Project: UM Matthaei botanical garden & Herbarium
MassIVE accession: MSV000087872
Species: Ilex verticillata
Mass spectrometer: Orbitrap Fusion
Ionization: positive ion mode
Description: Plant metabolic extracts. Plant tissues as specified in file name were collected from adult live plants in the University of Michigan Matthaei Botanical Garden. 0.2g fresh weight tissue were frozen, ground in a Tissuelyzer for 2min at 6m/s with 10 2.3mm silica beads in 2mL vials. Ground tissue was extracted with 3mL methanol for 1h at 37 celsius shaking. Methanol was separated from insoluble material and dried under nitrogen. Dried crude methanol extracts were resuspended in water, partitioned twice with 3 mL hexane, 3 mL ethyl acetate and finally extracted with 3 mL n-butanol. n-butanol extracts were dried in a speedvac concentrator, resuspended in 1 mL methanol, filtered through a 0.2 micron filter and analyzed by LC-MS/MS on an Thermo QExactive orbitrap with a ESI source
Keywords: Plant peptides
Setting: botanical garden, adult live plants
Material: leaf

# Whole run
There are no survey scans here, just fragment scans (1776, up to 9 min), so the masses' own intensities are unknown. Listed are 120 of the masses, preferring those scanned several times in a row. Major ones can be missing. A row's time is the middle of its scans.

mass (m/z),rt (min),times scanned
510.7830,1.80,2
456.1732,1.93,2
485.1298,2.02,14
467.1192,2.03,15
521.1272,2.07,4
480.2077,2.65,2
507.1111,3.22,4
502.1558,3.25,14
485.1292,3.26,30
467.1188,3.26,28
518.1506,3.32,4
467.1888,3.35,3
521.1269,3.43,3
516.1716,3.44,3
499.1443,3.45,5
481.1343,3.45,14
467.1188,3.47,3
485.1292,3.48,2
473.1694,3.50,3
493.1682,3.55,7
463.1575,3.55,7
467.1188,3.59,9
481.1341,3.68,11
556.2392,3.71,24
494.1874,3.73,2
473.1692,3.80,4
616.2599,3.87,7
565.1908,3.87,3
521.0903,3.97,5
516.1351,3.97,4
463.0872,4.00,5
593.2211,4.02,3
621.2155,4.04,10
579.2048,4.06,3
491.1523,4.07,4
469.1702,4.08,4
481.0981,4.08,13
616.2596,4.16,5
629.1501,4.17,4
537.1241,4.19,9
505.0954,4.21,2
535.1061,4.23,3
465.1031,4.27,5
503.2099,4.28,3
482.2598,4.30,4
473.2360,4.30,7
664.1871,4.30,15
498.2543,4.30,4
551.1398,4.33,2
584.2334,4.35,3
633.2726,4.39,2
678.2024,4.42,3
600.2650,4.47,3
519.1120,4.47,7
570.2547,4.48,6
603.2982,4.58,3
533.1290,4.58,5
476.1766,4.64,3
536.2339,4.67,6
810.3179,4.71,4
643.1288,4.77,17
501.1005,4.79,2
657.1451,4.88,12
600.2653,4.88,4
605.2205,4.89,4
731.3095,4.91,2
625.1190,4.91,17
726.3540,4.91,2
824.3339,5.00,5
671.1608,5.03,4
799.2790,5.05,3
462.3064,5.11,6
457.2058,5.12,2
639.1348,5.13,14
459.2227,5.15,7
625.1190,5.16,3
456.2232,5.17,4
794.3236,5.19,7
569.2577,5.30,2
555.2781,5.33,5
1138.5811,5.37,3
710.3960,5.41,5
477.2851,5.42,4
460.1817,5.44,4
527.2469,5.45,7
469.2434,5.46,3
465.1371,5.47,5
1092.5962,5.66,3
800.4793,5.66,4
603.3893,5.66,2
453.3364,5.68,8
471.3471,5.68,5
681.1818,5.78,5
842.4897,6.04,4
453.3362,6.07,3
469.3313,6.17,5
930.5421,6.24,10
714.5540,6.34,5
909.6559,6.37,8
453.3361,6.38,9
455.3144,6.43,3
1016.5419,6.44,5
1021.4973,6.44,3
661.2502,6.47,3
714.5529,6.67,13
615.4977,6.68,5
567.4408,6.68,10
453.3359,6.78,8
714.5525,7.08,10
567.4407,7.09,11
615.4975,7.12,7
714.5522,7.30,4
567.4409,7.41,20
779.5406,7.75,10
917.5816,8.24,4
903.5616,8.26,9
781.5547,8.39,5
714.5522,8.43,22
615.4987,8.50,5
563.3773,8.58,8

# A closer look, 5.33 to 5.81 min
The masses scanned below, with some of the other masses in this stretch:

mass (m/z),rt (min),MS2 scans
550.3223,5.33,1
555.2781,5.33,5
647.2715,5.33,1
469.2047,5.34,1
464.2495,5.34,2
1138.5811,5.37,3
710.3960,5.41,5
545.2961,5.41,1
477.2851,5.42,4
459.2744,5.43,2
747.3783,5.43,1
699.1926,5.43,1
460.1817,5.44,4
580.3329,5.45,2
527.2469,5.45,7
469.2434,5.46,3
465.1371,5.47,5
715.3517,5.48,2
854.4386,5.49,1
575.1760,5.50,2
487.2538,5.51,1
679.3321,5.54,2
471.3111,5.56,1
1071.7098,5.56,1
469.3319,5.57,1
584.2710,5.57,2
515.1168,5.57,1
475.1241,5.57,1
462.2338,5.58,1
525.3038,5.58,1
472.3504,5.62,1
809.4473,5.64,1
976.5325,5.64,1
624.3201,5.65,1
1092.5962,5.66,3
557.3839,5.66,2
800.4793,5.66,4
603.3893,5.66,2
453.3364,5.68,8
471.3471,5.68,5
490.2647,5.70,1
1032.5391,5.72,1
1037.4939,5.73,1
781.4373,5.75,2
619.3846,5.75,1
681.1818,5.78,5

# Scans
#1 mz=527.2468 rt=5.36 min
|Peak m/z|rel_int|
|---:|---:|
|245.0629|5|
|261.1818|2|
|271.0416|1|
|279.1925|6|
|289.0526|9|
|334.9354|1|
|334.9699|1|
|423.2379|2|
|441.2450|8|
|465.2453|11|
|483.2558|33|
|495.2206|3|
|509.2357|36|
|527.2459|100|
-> Ion C24H40NaO11+, likely [M+Na]+ of C24H40O11; structure open.
Annotated peaks:
- 245.0629 = C8H14NaO7+
- 261.1818 = C15H26NaO2+
- 279.1925 = C15H28NaO3+
- 289.0526 = C9H14NaO9+
- 441.2450 = C21H38NaO8+
- 465.2453 = C23H38NaO8+
- 483.2558 = C23H40NaO9+
- 495.2206 = C23H36NaO10+
- 509.2357 = C24H38NaO10+
- 527.2459 = C24H40NaO11+ (precursor)

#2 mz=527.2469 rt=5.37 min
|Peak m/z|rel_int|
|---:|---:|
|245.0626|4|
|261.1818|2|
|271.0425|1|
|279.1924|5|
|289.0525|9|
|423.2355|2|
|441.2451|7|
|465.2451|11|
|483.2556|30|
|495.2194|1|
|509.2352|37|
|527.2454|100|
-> Ion C24H40NaO11+, likely [M+Na]+ of C24H40O11; structure open.
Annotated peaks:
- 245.0626 = C8H14NaO7+
- 261.1818 = C15H26NaO2+
- 279.1924 = C15H28NaO3+
- 289.0525 = C9H14NaO9+
- 423.2355 = C21H36NaO7+
- 441.2451 = C21H38NaO8+
- 465.2451 = C23H38NaO8+
- 483.2556 = C23H40NaO9+
- 509.2352 = C24H38NaO10+
- 527.2454 = C24H40NaO11+ (precursor)

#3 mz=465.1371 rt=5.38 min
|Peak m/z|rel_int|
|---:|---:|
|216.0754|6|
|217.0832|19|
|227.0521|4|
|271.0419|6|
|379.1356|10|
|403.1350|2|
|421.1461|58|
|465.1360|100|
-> Ion C20H26NaO11+, likely [M+Na]+ of C20H26O11; structure open.
Ranked candidates for C20H26O11 [M+Na]+:
- CC=Cc1cc(OC)c(OC2OC(COC(=O)CC(=O)O)C(O)C(O)C2O)c(OC)c1 (in silico) (0.18)
- not listed (0.82)
Annotated peaks:
- 216.0754 = C11H13NaO3+•
- 217.0832 = C11H14NaO3+
- 227.0521 = C8H12NaO6+
- 271.0419 = C9H12NaO8+
- 379.1356 = C17H24NaO8+
- 421.1461 = C19H26NaO9+
- 465.1360 = C20H26NaO11+ (precursor)

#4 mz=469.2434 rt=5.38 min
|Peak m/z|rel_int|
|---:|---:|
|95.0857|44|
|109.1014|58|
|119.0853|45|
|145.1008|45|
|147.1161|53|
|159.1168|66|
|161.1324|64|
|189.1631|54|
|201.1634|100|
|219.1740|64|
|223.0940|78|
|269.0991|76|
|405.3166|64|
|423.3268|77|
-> Tentative composition C22H38NaO9+. A better scan would help confirm this.
Annotated peaks:
- 95.0857 = C7H11+
- 109.1014 = C8H13+
- 119.0853 = C9H11+
- 145.1008 = C11H13+
- 147.1161 = C11H15+
- 159.1168 = C12H15+
- 161.1324 = C12H17+
- 189.1631 = C14H21+
- 201.1634 = C15H21+
- 219.1740 = C15H23O+
- 223.0940 = C10H16NaO4+
- 269.0991 = C11H18NaO6+

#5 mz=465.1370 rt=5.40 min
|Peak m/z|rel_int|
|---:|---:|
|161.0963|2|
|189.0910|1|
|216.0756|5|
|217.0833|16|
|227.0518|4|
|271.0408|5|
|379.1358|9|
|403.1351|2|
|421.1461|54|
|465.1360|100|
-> Ion C20H26NaO11+, likely [M+Na]+ of C20H26O11; structure open.
Ranked candidates for C20H26O11 [M+Na]+:
- CC=Cc1cc(OC)c(OC2OC(COC(=O)CC(=O)O)C(O)C(O)C2O)c(OC)c1 (in silico) (0.18)
- not listed (0.82)
Annotated peaks:
- 217.0833 = C11H14NaO3+
- 227.0518 = C8H12NaO6+
- 379.1358 = C17H24NaO8+
- 421.1461 = C19H26NaO9+
- 465.1360 = C20H26NaO11+ (precursor)

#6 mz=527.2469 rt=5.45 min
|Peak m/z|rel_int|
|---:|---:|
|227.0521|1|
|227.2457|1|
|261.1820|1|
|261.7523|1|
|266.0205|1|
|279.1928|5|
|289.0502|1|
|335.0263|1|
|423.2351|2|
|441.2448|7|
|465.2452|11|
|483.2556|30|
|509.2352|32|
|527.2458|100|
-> Ion C24H40NaO11+, likely [M+Na]+ of C24H40O11; structure open.
Annotated peaks:
- 279.1928 = C15H28NaO3+
- 423.2351 = C21H36NaO7+
- 441.2448 = C21H38NaO8+
- 465.2452 = C23H38NaO8+
- 483.2556 = C23H40NaO9+
- 509.2352 = C24H38NaO10+
- 527.2458 = C24H40NaO11+ (precursor)

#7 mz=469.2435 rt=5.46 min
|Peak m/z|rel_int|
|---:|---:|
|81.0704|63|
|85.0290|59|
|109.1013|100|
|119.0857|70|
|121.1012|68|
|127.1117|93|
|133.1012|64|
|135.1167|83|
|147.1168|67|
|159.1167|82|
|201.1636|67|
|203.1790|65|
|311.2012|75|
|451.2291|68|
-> Tentative composition C24H37O9+.
Annotated peaks:
- 81.0704 = C6H9+
- 85.0290 = C4H5O2+
- 109.1013 = C8H13+
- 119.0857 = C9H11+
- 121.1012 = C9H13+
- 127.1117 = C8H15O+
- 133.1012 = C10H13+
- 135.1167 = C10H15+
- 147.1168 = C11H15+
- 159.1167 = C12H15+
- 201.1636 = C15H21+
- 203.1790 = C15H23+
- 311.2012 = C21H27O2+

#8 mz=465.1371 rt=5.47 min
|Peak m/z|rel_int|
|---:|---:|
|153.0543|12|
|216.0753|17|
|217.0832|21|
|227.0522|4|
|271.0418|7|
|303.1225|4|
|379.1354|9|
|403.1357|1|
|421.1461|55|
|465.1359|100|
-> Ion C20H26NaO11+, likely [M+Na]+ of C20H26O11; structure open.
Ranked candidates for C20H26O11 [M+Na]+:
- CC=Cc1cc(OC)c(OC2OC(COC(=O)CC(=O)O)C(O)C(O)C2O)c(OC)c1 (in silico) (0.18)
- not listed (0.82)
Annotated peaks:
- 153.0543 = C8H9O3+
- 216.0753 = C11H13NaO3+•
- 217.0832 = C11H14NaO3+
- 227.0522 = C8H12NaO6+
- 271.0418 = C9H12NaO8+
- 303.1225 = C17H19O5+
- 379.1354 = C17H24NaO8+
- 421.1461 = C19H26NaO9+
- 465.1359 = C20H26NaO11+ (precursor)

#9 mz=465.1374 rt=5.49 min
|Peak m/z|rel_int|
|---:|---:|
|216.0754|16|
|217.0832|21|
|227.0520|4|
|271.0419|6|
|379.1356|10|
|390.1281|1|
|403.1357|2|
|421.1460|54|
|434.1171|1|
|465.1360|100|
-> Ion C20H26NaO11+, likely [M+Na]+ of C20H26O11; structure open.
Ranked candidates for C20H26O11 [M+Na]+:
- CC=Cc1cc(OC)c(OC2OC(COC(=O)CC(=O)O)C(O)C(O)C2O)c(OC)c1 (in silico) (0.18)
- not listed (0.82)
Annotated peaks:
- 216.0754 = C11H13NaO3+•
- 217.0832 = C11H14NaO3+
- 227.0520 = C8H12NaO6+
- 271.0419 = C9H12NaO8+
- 379.1356 = C17H24NaO8+
- 421.1460 = C19H26NaO9+
- 465.1360 = C20H26NaO11+ (precursor)

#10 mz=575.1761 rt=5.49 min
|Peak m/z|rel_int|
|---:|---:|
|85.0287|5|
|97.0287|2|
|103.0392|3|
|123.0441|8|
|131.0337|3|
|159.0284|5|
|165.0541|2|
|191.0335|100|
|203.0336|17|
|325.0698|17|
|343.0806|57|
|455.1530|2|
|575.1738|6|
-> Ion C28H31O13+, likely [M+H]+ of C28H30O13; structure open.
Annotated peaks:
- 85.0287 = C4H5O2+
- 123.0441 = C7H7O2+
- 159.0284 = C6H7O5+
- 191.0335 = C10H7O4+
- 203.0336 = C11H7O4+
- 325.0698 = C18H13O6+
- 343.0806 = C18H15O7+
- 575.1738 = C28H31O13+ (precursor)

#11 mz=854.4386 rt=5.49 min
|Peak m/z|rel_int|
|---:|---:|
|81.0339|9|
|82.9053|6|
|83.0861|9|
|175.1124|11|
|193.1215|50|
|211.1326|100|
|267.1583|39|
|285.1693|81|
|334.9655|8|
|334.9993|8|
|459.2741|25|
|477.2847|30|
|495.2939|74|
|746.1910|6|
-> Tentative composition C39H68NO19+.
Annotated peaks:
- 81.0339 = C5H5O+
- 83.0861 = C6H11+
- 175.1124 = C12H15O+
- 193.1215 = C12H17O2+
- 211.1326 = C12H19O3+
- 267.1583 = C15H23O4+
- 285.1693 = C15H25O5+
- 459.2741 = C27H39O6+
- 477.2847 = C27H41O7+
- 495.2939 = C27H43O8+

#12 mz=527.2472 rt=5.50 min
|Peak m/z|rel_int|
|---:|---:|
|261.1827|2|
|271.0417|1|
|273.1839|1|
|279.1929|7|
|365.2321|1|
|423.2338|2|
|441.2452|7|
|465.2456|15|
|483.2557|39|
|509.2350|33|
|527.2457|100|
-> Ion C24H40NaO11+, likely [M+Na]+ of C24H40O11; structure open.
Annotated peaks:
- 261.1827 = C15H26NaO2+
- 279.1929 = C15H28NaO3+
- 423.2338 = C21H36NaO7+
- 441.2452 = C21H38NaO8+
- 465.2456 = C23H38NaO8+
- 483.2557 = C23H40NaO9+
- 509.2350 = C24H38NaO10+
- 527.2457 = C24H40NaO11+ (precursor)

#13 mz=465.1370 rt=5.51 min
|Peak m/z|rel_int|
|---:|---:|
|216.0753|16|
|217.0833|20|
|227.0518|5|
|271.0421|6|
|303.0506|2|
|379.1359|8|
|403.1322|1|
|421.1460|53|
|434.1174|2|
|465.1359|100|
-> Ion C20H26NaO11+, likely [M+Na]+ of C20H26O11; structure open.
Ranked candidates for C20H26O11 [M+Na]+:
- CC=Cc1cc(OC)c(OC2OC(COC(=O)CC(=O)O)C(O)C(O)C2O)c(OC)c1 (in silico) (0.18)
- not listed (0.82)
Annotated peaks:
- 216.0753 = C11H13NaO3+•
- 217.0833 = C11H14NaO3+
- 227.0518 = C8H12NaO6+
- 271.0421 = C9H12NaO8+
- 379.1359 = C17H24NaO8+
- 421.1460 = C19H26NaO9+
- 465.1359 = C20H26NaO11+ (precursor)

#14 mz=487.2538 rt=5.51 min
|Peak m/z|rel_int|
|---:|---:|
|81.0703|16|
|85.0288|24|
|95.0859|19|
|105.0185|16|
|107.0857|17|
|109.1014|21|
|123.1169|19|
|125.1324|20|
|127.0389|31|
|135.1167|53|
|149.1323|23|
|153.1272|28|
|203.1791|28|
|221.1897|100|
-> Ion formula C24H39O10+; adduct and structure open.
Annotated peaks:
- 81.0703 = C6H9+
- 85.0288 = C4H5O2+
- 95.0859 = C7H11+
- 105.0185 = C3H5O4+
- 107.0857 = C8H11+
- 109.1014 = C8H13+
- 123.1169 = C9H15+
- 125.1324 = C9H17+
- 127.0389 = C6H7O3+
- 135.1167 = C10H15+
- 149.1323 = C11H17+
- 153.1272 = C10H17O+
- 203.1791 = C15H23+
- 221.1897 = C15H25O+

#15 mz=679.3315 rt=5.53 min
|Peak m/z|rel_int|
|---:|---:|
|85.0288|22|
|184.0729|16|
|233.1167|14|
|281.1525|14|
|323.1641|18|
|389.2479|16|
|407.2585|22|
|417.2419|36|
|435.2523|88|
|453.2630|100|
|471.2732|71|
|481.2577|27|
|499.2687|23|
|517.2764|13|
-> Ion formula C35H51O13+; adduct and structure open.
Annotated peaks:
- 85.0288 = C4H5O2+
- 233.1167 = C14H17O3+
- 281.1525 = C19H21O2+
- 323.1641 = C21H23O3+
- 389.2479 = C27H33O2+
- 407.2585 = C27H35O3+
- 435.2523 = C28H35O4+
- 453.2630 = C28H37O5+
- 471.2732 = C28H39O6+
- 481.2577 = C29H37O6+
- 499.2687 = C29H39O7+

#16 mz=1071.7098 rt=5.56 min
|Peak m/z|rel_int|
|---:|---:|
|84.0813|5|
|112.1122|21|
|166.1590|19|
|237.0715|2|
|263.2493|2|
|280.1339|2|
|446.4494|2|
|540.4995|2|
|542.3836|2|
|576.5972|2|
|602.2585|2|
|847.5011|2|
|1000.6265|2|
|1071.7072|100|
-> Low-mass fragments fit 166.1590 C11H20N+, 112.1122 C7H14N+, 84.0813 C5H10N+. Often a marker: 84.0813 (lysine or pipecolate immonium); isomers are possible.

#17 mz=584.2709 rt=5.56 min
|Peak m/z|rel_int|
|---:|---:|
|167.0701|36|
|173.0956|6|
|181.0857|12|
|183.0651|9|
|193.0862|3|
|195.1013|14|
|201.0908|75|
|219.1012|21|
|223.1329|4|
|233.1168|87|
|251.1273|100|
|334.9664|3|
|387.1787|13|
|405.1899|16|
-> Ion C28H42NO12+, likely [M+NH4]+ of C28H38O12; structure open. Likely class: Lignan glycosides.
Ranked candidates for C28H38O12 [M+NH4]+:
- COc1cc(C2OC(c3cc(OC)c(OC4OC(CO)C(O)C(O)C4O)c(OC)c3)C(C)C2C)cc(OC)c1O (in silico) (0.14)
- not listed (0.86)
Annotated peaks:
- 167.0701 = C9H11O3+
- 173.0956 = C12H13O+
- 181.0857 = C10H13O3+
- 183.0651 = C9H11O4+
- 195.1013 = C11H15O3+
- 201.0908 = C13H13O2+
- 219.1012 = C13H15O3+
- 223.1329 = C13H19O3+
- 233.1168 = C14H17O3+
- 251.1273 = C14H19O4+
- 387.1787 = C22H27O6+
- 405.1899 = C22H29O7+

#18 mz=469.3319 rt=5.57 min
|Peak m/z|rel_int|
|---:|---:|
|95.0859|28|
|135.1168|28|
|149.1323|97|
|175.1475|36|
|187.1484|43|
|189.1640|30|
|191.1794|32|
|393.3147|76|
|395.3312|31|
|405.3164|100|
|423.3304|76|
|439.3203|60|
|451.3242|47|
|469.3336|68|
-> Ion formula C30H45O4+; adduct and structure open. Likely class: Prenol lipids.
Annotated peaks:
- 95.0859 = C7H11+
- 135.1168 = C10H15+
- 149.1323 = C11H17+
- 175.1475 = C13H19+
- 187.1484 = C14H19+
- 189.1640 = C14H21+
- 191.1794 = C14H23+
- 393.3147 = C28H41O+
- 395.3312 = C28H43O+
- 405.3164 = C29H41O+
- 439.3203 = C29H43O3+
- 469.3336 = C30H45O4+ (precursor)

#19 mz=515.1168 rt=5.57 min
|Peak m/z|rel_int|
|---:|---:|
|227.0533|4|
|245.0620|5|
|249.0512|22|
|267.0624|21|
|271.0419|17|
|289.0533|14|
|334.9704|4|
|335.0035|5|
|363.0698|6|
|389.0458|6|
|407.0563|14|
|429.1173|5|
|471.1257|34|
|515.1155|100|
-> Ion C23H24NaO12+, likely [M+Na]+ of C23H24O12; structure open.
Ranked candidates for C23H24O12 [M+Na]+:
- O=C(O)CC(=O)OCC1OC(Oc2cccc(O)c2C(=O)OCc2ccccc2)C(O)C(O)C1O (in silico) (0.16)
- not listed (0.84)
Annotated peaks:
- 227.0533 = C8H12NaO6+
- 249.0512 = C14H10NaO3+
- 267.0624 = C14H12NaO4+
- 271.0419 = C9H12NaO8+
- 289.0533 = C9H14NaO9+
- 471.1257 = C22H24NaO10+
- 515.1155 = C23H24NaO12+ (precursor)

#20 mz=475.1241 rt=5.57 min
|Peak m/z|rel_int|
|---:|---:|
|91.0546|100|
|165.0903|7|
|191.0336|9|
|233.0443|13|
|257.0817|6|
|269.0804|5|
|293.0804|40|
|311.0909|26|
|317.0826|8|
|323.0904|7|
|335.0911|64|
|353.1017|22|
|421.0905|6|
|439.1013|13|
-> Tentative composition C23H23O11+.
Annotated peaks:
- 91.0546 = C7H7+
- 165.0903 = C10H13O2+
- 191.0336 = C10H7O4+
- 233.0443 = C12H9O5+
- 257.0817 = C15H13O4+
- 269.0804 = C16H13O4+
- 293.0804 = C18H13O4+
- 311.0909 = C18H15O5+
- 317.0826 = C20H13O4+
- 323.0904 = C19H15O5+
- 335.0911 = C20H15O5+
- 353.1017 = C20H17O6+
- 421.0905 = C23H17O8+
- 439.1013 = C23H19O9+

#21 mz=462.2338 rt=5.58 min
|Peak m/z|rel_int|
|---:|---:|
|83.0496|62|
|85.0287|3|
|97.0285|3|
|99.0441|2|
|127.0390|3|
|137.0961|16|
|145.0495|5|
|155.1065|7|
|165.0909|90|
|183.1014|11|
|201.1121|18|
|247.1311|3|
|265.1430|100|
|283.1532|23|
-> Ion C21H36NO10+, likely [M+NH4]+ of C21H32O10; structure open.
Annotated peaks:
- 83.0496 = C5H7O+
- 137.0961 = C9H13O+
- 145.0495 = C6H9O4+
- 155.1065 = C9H15O2+
- 165.0909 = C10H13O2+
- 183.1014 = C10H15O3+
- 201.1121 = C10H17O4+
- 265.1430 = C15H21O4+
- 283.1532 = C15H23O5+

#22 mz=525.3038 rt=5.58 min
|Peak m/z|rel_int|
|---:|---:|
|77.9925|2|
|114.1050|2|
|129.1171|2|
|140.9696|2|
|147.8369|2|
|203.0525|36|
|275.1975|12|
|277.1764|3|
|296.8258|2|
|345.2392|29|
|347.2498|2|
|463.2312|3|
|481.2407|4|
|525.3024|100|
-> Ion C26H46NaO9+, likely [M+Na]+ of C26H46O9; structure open. Likely class: Prenol lipids.
Annotated peaks:
- 203.0525 = C6H12NaO6+
- 275.1975 = C16H28NaO2+
- 277.1764 = C15H26NaO3+
- 345.2392 = C20H34NaO3+
- 481.2407 = C23H38NaO9+
- 525.3024 = C26H46NaO9+ (precursor)

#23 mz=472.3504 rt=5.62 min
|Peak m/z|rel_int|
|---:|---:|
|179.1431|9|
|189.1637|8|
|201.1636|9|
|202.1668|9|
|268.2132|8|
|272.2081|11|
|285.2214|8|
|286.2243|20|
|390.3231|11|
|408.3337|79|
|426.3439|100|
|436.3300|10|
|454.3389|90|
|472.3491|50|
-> Ion formula C30H47O4+; adduct and structure open. The selected precursor is its M+1 isotope peak.

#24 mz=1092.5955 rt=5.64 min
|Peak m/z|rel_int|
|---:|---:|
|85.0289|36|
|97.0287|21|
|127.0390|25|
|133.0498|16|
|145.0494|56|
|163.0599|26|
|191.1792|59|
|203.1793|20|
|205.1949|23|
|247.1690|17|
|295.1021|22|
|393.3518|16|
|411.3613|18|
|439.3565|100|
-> [M+NH4]+ of C53H86O22; a weak lead is CC1(C)CCC2(C(=O)OC3OC(CO)C(O)C(O)C3O)CCC3(C)C(=CCC4C5(C)CCC(OC6OC(CO)C(O)C(OC7OC(CO)C(O)C(O)C7OC7OCC(O)C(O)C7O)C6O)C(C)(C)C5CCC43C)C2C1 or something close to it. Likely class: Prenol lipids.
Annotated peaks:
- 85.0289 = C4H5O2+
- 97.0287 = C5H5O2+
- 127.0390 = C6H7O3+
- 133.0498 = C5H9O4+
- 145.0494 = C6H9O4+
- 163.0599 = C6H11O5+
- 191.1792 = C14H23+
- 203.1793 = C15H23+
- 205.1949 = C15H25+
- 247.1690 = C16H23O2+
- 295.1021 = C11H19O9+
- 393.3518 = C29H45+
- 411.3613 = C29H47O+
- 439.3565 = C30H47O2+

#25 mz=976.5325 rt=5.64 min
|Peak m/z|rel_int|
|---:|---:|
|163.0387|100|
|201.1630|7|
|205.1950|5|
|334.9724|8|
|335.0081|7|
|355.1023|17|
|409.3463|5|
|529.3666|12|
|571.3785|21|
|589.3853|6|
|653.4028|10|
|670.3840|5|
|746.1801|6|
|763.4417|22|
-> Ion C51H78NO17+, likely [M+NH4]+ of C51H74O17; structure open. Likely class: Prenol lipids.
Annotated peaks:
- 163.0387 = C9H7O3+
- 201.1630 = C15H21+
- 205.1950 = C15H25+
- 355.1023 = C16H19O9+
- 409.3463 = C29H45O+
- 571.3785 = C38H51O4+
- 653.4028 = C39H57O8+
- 763.4417 = C45H63O10+

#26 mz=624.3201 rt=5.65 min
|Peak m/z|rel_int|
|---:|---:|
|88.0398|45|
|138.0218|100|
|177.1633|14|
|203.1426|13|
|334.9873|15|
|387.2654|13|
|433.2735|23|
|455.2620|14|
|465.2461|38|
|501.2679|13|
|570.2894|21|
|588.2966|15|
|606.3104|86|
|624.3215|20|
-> Precursor loses H2O to 606.3104, 3 H2O to 570.2894. Ranked ion formulas (unconfirmed): C32H50NO9S+, score 0.77. Under C32H50NO9S+: peaks explained: 606.3104 C32H48NO8S+, 588.2966 C32H46NO7S+, 570.2894 C32H44NO6S+, 501.2679 C29H41O5S+, 465.2461 C29H37O3S+, 433.2735 C29H37O3+, 203.1426 C14H19O+, 177.1633 C13H21+, 138.0218 C3H8NO3S+, 88.0398 C3H6NO2+.

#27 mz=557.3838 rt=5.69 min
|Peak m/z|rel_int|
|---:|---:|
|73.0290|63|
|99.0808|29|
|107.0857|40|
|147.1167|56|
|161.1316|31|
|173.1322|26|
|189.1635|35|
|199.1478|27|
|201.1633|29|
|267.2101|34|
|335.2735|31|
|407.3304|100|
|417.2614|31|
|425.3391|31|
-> Ion formula C34H53O6+; adduct and structure open.
Annotated peaks:
- 73.0290 = C3H5O2+
- 99.0808 = C6H11O+
- 107.0857 = C8H11+
- 147.1167 = C11H15+
- 173.1322 = C13H17+
- 189.1635 = C14H21+
- 199.1478 = C15H19+
- 201.1633 = C15H21+
- 267.2101 = C20H27+
- 335.2735 = C25H35+
- 407.3304 = C29H43O+

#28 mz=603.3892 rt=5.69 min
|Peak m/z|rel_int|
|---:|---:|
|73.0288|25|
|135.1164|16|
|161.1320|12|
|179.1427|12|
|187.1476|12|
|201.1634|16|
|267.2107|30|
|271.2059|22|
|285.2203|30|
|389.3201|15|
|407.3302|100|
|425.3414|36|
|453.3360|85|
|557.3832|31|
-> Ion C35H55O8+, likely [M+H]+ of C35H54O8; structure open.
Annotated peaks:
- 73.0288 = C3H5O2+
- 135.1164 = C10H15+
- 161.1320 = C12H17+
- 179.1427 = C12H19O+
- 187.1476 = C14H19+
- 201.1634 = C15H21+
- 267.2107 = C20H27+
- 271.2059 = C19H27O+
- 285.2203 = C20H29O+
- 389.3201 = C29H41+
- 407.3302 = C29H43O+
- 425.3414 = C29H45O2+
- 453.3360 = C30H45O3+
- 557.3832 = C34H53O6+

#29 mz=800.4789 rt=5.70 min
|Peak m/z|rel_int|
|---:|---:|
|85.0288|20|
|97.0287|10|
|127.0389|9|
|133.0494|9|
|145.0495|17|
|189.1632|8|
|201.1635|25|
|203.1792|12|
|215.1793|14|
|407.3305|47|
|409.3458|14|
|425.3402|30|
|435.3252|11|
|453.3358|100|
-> Ion C41H70NO14+, likely [M+NH4]+ of C41H66O14; structure open.
Annotated peaks:
- 85.0288 = C4H5O2+
- 97.0287 = C5H5O2+
- 127.0389 = C6H7O3+
- 133.0494 = C5H9O4+
- 145.0495 = C6H9O4+
- 189.1632 = C14H21+
- 201.1635 = C15H21+
- 203.1792 = C15H23+
- 215.1793 = C16H23+
- 407.3305 = C29H43O+
- 409.3458 = C29H45O+
- 425.3402 = C29H45O2+
- 435.3252 = C30H43O2+
- 453.3358 = C30H45O3+

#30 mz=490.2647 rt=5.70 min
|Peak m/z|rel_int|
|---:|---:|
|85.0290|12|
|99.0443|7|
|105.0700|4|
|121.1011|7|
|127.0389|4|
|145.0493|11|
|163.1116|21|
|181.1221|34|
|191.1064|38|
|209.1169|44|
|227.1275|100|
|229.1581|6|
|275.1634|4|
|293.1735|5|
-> Tentative composition C23H40NO10+.
Annotated peaks:
- 85.0290 = C4H5O2+
- 99.0443 = C5H7O2+
- 105.0700 = C8H9+
- 121.1011 = C9H13+
- 127.0389 = C6H7O3+
- 145.0493 = C6H9O4+
- 163.1116 = C11H15O+
- 181.1221 = C11H17O2+
- 191.1064 = C12H15O2+
- 209.1169 = C12H17O3+
- 227.1275 = C12H19O4+
- 229.1581 = C16H21O+
- 293.1735 = C17H25O4+

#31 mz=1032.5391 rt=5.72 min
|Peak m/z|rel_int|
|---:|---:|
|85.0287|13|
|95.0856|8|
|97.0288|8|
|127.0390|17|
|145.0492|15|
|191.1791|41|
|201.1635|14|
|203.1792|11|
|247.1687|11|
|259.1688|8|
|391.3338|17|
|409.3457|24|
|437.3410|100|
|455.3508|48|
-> Ion C50H82NO21+, likely [M+NH4]+ of C50H78O21; structure open.
Annotated peaks:
- 85.0287 = C4H5O2+
- 95.0856 = C7H11+
- 97.0288 = C5H5O2+
- 127.0390 = C6H7O3+
- 145.0492 = C6H9O4+
- 191.1791 = C14H23+
- 201.1635 = C15H21+
- 203.1792 = C15H23+
- 247.1687 = C16H23O2+
- 259.1688 = C17H23O2+
- 409.3457 = C29H45O+
- 437.3410 = C30H45O2+
- 455.3508 = C30H47O3+

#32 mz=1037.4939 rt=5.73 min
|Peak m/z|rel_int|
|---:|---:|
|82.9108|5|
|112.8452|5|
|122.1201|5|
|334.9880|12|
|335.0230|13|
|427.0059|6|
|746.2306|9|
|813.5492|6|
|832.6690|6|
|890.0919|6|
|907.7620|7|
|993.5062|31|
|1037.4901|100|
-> Comes out with scan 31, and the two masses fit one molecule, C50H78O21, as [M+NH4]+ there and [M+Na]+ here. That would make the ion C50H78NaO21+.
Annotated peaks:
- 334.9880 = C10H7O13+
- 335.0230 = C9H12NaO12+
- 746.2306 = C32H42O20+•
- 993.5062 = C49H78NaO19+
- 1037.4901 = C50H78NaO21+ (precursor)

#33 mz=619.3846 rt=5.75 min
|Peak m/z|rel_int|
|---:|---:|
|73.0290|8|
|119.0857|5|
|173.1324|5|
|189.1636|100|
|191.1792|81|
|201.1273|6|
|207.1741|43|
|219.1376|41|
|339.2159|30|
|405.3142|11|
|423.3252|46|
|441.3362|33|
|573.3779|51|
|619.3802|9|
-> [M+H]+ of C35H54O9; a weak lead is CC1(C(=O)O)CCC2(C(=O)O)CCC3(C)C(=CCC4C5(C)CCC(OC6OCC(O)C(O)C6O)C(C)(C)C5CCC43C)C2C1 or something close to it. Likely class: Prenol lipids.
Annotated peaks:
- 73.0290 = C3H5O2+
- 119.0857 = C9H11+
- 173.1324 = C13H17+
- 189.1636 = C14H21+
- 191.1792 = C14H23+
- 201.1273 = C14H17O+
- 207.1741 = C14H23O+
- 219.1376 = C14H19O2+
- 339.2159 = C19H31O5+
- 405.3142 = C29H41O+
- 423.3252 = C29H43O2+
- 441.3362 = C29H45O3+
- 573.3779 = C34H53O7+
- 619.3802 = C35H55O9+ (precursor)

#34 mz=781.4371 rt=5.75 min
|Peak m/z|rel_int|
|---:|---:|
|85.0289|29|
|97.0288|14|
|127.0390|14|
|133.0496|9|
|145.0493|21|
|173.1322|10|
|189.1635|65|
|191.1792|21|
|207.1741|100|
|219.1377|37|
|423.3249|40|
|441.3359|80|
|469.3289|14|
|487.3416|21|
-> [M+H]+ of C41H64O14; a weak lead is CC1CCC2(C(=O)OC3OC(CO)C(O)C(O)C3O)CCC3(C(=O)O)C(=CCC4C5(C)CCC(OC6OCC(O)C(O)C6O)C(C)(C)C5CCC43C)C2C1C or something close to it. Likely class: Prenol lipids.
Annotated peaks:
- 85.0289 = C4H5O2+
- 97.0288 = C5H5O2+
- 127.0390 = C6H7O3+
- 133.0496 = C5H9O4+
- 145.0493 = C6H9O4+
- 173.1322 = C13H17+
- 189.1635 = C14H21+
- 191.1792 = C14H23+
- 207.1741 = C14H23O+
- 219.1377 = C14H19O2+
- 423.3249 = C29H43O2+
- 441.3359 = C29H45O3+
- 487.3416 = C30H47O5+

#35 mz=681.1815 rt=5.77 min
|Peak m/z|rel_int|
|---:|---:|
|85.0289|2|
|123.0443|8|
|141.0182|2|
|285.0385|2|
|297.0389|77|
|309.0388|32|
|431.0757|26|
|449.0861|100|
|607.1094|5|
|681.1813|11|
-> Ranked ion formulas (unconfirmed): C34H33O15+, score 0.79. The first would be C34H32O15 as [M+H]+. Under C34H33O15+: assigned product ions: 607.1094 C30H23O14+, 449.0861 C24H17O9+, 431.0757 C24H15O8+, 309.0388 C17H9O6+, 297.0389 C16H9O6+, 123.0443 C7H7O2+.

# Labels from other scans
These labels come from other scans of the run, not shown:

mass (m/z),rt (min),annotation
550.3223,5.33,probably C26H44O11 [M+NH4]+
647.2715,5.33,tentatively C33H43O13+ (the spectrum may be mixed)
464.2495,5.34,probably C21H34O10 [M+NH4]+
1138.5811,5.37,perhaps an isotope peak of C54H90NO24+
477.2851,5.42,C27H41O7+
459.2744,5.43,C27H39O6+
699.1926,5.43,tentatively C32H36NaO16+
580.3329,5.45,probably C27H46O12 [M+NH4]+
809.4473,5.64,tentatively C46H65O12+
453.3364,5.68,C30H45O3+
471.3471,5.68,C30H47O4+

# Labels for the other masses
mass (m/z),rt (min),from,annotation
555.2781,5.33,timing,probably [M+Na]+ of the molecule that gives 550.3223 (C26H44O11)
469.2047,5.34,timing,probably [M+Na]+ of the molecule that gives 464.2495 (C21H34O10)
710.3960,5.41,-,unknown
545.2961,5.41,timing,probably [M+H-H2O]+ of the molecule that gives 580.3329 (C27H46O12)
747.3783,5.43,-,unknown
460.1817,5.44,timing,probably [M+NH4]+ of the molecule that gives 465.1371 (C20H26O11)
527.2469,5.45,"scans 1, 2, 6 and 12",probably C24H40O11 [M+Na]+
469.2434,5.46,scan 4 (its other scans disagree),tentatively C22H38NaO9+
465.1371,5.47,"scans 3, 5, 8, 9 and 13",probably C20H26O11 [M+Na]+
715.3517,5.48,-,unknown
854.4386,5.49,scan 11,tentatively C39H68NO19+
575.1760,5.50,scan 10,probably C28H30O13 [M+H]+
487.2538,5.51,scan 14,C24H39O10+
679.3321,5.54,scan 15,C35H51O13+
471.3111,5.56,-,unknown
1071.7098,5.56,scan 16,unknown
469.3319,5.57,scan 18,C30H45O4+
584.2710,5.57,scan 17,probably C28H38O12 [M+NH4]+
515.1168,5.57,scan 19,probably C23H24O12 [M+Na]+
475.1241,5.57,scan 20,tentatively C23H23O11+
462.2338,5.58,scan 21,probably C21H32O10 [M+NH4]+
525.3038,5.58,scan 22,probably C26H46O9 [M+Na]+
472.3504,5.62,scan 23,perhaps an isotope peak of C30H47O4+
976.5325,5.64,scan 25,probably C51H74O17 [M+NH4]+
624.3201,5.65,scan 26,unknown
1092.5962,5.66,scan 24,"tentatively CC1(C)CCC2(C(=O)OC3OC(CO)C(O)C(O)C3O)CCC3(C)C(=CCC4C5(C)CCC(OC6OC(CO)C(O)C(OC7OC(CO)C(O)C(O)C7OC7OCC(O)C(O)C7O)C6O)C(C)(C)C5CCC43C)C2C1 or an isomer, C53H86O22 [M+NH4]+"
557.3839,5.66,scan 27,C34H53O6+
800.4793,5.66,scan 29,probably C41H66O14 [M+NH4]+
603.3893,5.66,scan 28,probably C35H54O8 [M+H]+
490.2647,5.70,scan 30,tentatively C23H40NO10+
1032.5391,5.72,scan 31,probably C50H78O21 [M+NH4]+
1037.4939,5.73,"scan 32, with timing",probably [M+Na]+ of the molecule that gives 1032.5391 (C50H78O21)
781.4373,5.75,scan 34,"tentatively CC1CCC2(C(=O)OC3OC(CO)C(O)C(O)C3O)CCC3(C(=O)O)C(=CCC4C5(C)CCC(OC6OCC(O)C(O)C6O)C(C)(C)C5CCC43C)C2C1C or an isomer, C41H64O14 [M+H]+"
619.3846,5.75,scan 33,"tentatively CC1(C(=O)O)CCC2(C(=O)O)CCC3(C)C(=CCC4C5(C)CCC(OC6OCC(O)C(O)C6O)C(C)(C)C5CCC43C)C2C1 or an isomer, C35H54O9 [M+H]+"
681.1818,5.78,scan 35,unknown

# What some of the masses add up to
- At 5.33 min, 2 masses probably come from one molecule, C26H44O11: 550.3223 [M+NH4]+ and 555.2781 [M+Na]+.
- At 5.34 min, 2 masses probably come from one molecule, C21H34O10: 464.2495 [M+NH4]+ and 469.2047 [M+Na]+.
- At 5.45 min, 2 masses probably come from one molecule, C27H46O12: 580.3329 [M+NH4]+ and 545.2961 [M+H-H2O]+.
- At 5.47 min, 2 masses probably come from one molecule, C20H26O11: 465.1371 [M+Na]+ and 460.1817 [M+NH4]+.
- At 5.72 min, 2 masses probably come from one molecule, C50H78O21: 1032.5391 [M+NH4]+ and 1037.4939 [M+Na]+.